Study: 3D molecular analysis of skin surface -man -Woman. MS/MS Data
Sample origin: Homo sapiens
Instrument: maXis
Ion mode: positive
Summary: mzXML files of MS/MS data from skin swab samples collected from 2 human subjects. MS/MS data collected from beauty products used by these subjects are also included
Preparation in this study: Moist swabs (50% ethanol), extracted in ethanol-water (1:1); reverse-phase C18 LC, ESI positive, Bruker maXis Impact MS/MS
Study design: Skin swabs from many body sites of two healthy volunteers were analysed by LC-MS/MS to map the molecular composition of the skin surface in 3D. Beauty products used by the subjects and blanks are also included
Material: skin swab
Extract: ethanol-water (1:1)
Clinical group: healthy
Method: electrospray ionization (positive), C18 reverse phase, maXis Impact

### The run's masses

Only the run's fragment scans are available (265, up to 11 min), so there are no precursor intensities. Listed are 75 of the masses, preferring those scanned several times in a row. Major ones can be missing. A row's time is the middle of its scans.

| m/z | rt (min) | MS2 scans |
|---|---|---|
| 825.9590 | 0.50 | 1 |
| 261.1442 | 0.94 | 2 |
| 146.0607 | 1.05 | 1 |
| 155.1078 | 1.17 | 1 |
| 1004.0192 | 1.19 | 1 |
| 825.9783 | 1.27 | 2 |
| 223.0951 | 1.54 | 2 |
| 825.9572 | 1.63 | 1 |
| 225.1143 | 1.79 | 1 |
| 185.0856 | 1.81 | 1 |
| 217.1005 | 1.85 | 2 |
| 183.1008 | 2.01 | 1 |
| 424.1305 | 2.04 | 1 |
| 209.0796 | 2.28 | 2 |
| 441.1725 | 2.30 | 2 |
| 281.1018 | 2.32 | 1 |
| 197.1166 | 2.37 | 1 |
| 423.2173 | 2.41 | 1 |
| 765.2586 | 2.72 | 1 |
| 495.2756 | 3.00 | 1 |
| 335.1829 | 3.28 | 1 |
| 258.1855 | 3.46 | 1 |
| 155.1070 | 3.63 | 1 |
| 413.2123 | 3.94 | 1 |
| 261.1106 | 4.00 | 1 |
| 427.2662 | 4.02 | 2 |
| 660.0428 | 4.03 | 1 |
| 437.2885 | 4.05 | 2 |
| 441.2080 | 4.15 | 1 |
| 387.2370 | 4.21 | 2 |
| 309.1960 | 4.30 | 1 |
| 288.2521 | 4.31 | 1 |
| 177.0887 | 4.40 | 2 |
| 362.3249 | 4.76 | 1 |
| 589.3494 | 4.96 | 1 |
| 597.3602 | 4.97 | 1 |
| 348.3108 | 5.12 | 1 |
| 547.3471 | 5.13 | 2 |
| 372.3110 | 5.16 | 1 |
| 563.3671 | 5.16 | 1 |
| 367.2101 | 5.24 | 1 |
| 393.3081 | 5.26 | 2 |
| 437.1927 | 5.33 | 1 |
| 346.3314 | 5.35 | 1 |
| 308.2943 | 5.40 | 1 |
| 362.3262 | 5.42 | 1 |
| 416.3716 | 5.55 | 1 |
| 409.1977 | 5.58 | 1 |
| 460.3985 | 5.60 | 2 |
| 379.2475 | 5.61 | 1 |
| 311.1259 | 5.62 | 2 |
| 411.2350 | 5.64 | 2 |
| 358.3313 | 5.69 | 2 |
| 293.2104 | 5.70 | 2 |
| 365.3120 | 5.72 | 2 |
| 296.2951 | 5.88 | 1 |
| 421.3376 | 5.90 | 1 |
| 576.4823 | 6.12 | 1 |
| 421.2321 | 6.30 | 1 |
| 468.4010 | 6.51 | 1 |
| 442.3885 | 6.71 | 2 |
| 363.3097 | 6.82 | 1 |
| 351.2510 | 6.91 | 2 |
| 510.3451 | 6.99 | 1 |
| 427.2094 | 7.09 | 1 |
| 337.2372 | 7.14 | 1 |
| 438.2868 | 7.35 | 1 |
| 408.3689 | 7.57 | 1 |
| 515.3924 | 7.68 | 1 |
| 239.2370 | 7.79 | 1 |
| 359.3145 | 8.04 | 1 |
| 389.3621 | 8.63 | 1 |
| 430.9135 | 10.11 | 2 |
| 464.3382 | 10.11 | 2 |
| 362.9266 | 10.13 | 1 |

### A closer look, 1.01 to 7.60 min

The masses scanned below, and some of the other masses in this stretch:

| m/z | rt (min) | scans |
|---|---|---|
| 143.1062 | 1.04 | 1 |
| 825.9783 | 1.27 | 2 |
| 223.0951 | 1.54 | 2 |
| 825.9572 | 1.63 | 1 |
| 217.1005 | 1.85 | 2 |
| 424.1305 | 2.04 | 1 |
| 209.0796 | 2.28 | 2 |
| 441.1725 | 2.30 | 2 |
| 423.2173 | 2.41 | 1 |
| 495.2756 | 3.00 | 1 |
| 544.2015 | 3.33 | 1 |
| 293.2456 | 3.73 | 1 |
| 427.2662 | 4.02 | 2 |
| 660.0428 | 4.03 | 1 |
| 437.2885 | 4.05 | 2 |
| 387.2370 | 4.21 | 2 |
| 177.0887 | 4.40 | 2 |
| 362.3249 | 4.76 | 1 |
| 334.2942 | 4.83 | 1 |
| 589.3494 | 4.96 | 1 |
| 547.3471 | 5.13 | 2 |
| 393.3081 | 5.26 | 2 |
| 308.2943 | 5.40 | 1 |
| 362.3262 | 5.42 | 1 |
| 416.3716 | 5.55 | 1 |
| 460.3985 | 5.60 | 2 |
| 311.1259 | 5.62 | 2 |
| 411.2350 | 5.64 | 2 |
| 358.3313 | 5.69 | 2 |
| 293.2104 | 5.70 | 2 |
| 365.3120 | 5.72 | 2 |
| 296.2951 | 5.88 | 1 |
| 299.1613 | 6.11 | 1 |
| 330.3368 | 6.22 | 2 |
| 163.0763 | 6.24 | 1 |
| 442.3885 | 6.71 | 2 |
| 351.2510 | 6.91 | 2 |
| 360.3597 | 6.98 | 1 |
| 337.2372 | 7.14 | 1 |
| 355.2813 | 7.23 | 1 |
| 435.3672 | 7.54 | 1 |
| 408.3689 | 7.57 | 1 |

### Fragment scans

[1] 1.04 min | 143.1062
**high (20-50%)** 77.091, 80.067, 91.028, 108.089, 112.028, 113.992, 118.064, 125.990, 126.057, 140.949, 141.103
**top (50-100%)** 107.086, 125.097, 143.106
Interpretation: Ion formula probably C8H15O2+. Some main peaks are unassigned, so the spectrum may be mixed.

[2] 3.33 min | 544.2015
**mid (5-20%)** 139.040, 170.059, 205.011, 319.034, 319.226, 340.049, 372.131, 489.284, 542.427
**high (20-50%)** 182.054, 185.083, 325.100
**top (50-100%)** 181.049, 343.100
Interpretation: Ion formula probably C24H34NO13+.

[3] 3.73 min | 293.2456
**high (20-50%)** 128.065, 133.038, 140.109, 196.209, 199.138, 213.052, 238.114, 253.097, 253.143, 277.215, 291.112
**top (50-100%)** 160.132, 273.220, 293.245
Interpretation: Ion formula probably C14H33N2O4+. This scan alone may not settle the call. Some main peaks are unassigned, so the spectrum may be mixed.

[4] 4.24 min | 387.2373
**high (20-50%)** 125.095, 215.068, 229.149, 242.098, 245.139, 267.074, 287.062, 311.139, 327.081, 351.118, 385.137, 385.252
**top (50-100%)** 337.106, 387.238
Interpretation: Ion formula probably C20H35O7+. Another ion of the same compound would help confirm this. Some main peaks are unassigned, so the spectrum may be mixed.

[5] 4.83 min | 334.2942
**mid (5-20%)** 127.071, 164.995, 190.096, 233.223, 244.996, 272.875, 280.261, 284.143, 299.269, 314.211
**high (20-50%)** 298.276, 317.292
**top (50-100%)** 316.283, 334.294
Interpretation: Ion formula probably C18H40NO4+. Some main peaks are unassigned, so the spectrum may be mixed.

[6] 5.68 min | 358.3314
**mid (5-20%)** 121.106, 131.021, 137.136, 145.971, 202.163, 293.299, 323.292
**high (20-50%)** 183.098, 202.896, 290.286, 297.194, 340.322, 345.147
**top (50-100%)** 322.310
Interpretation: Ion formula probably C21H44NO3+. Some main peaks are unassigned, so the spectrum may be mixed.

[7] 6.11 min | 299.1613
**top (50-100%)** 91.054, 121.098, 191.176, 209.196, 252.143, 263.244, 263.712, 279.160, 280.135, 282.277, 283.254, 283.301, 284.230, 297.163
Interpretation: Ion formula probably C15H19N6O+. Some main peaks are unassigned, so the spectrum may be mixed.

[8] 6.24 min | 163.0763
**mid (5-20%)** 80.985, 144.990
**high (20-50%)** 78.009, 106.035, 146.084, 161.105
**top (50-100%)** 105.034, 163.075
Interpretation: Ion formula probably C10H11O2+. This scan alone may not settle the call.

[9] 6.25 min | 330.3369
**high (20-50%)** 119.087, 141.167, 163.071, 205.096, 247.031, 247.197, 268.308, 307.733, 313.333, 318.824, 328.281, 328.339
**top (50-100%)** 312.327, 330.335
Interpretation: Ion formula probably C20H44NO2+. Some main peaks are unassigned, so the spectrum may be mixed.

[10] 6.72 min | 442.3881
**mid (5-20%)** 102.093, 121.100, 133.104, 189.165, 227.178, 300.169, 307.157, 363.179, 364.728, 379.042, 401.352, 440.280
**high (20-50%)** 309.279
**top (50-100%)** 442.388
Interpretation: Ion formula probably C26H52NO4+.

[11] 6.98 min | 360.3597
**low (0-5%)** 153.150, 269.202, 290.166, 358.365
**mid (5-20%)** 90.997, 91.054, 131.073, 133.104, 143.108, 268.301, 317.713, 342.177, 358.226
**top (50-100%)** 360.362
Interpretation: Tentatively Cetalkonium, CCCCCCCCCCCCCCCC[N+](C)(C)Cc1ccccc1 or a related isomer (C25H46N, [M]+).

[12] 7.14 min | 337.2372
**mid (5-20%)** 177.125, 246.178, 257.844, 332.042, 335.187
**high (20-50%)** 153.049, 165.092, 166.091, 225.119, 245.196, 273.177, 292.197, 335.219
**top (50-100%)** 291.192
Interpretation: Ion formula probably C20H33O4+. This scan alone may not settle the call. Some main peaks are unassigned, so the spectrum may be mixed.

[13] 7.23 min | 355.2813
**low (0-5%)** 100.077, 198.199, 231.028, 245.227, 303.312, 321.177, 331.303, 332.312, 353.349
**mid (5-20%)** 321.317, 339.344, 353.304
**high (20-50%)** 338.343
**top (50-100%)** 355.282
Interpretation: Ion formula probably C21H39O4+. This scan alone may not settle the call.

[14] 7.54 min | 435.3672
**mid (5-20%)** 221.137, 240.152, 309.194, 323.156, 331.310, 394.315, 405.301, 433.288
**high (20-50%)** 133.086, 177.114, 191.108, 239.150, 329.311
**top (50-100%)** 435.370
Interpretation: Ion formula probably C24H51O6+. Some main peaks are unassigned, so the spectrum may be mixed.

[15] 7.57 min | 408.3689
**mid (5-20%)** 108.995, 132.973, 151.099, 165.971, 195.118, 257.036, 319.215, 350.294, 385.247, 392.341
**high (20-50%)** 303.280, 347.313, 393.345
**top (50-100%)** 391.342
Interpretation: Ion formula probably C22H50NO5+. Another ion of the same compound would help confirm this.

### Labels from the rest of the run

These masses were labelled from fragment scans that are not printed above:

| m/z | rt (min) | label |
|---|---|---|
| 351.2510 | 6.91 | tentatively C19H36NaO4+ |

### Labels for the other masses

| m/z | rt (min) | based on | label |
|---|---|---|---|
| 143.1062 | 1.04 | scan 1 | tentatively C8H15O2+ (the spectrum may be mixed) |
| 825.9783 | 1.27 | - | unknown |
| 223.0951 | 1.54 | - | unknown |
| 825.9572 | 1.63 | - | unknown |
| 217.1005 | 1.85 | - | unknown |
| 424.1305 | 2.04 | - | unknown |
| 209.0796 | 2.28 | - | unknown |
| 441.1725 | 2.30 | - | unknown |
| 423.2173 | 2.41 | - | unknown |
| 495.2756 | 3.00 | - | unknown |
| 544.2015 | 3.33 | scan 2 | tentatively C24H34NO13+ |
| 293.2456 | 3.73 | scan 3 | tentatively C14H33N2O4+ (the spectrum may be mixed) |
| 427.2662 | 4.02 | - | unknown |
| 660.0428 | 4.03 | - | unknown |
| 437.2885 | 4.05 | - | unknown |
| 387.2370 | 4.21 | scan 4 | tentatively C20H35O7+ (the spectrum may be mixed) |
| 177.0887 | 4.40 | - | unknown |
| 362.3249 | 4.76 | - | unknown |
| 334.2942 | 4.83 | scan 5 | tentatively C18H40NO4+ (the spectrum may be mixed) |
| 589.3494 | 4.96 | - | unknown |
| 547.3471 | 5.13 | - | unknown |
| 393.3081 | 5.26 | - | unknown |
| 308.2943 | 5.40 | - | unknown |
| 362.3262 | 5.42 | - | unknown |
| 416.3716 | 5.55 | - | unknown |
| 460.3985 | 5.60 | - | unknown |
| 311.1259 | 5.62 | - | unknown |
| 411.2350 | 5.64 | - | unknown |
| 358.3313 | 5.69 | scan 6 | tentatively C21H44NO3+ (the spectrum may be mixed) |
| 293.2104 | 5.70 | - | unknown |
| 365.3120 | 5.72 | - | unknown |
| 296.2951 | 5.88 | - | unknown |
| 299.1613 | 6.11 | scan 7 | tentatively C15H19N6O+ (the spectrum may be mixed) |
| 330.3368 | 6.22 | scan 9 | tentatively C20H44NO2+ (the spectrum may be mixed) |
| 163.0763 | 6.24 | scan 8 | tentatively C10H11O2+ |
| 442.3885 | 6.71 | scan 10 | tentatively C26H52NO4+ |
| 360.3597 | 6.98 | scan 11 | tentatively Cetalkonium or an isomer, C25H46N [M]+, usually a lab contaminant |
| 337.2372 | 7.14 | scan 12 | tentatively C20H33O4+ (the spectrum may be mixed) |
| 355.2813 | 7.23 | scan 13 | tentatively C21H39O4+ |
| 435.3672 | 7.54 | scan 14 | tentatively C24H51O6+ (the spectrum may be mixed) |
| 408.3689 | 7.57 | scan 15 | tentatively C22H50NO5+ |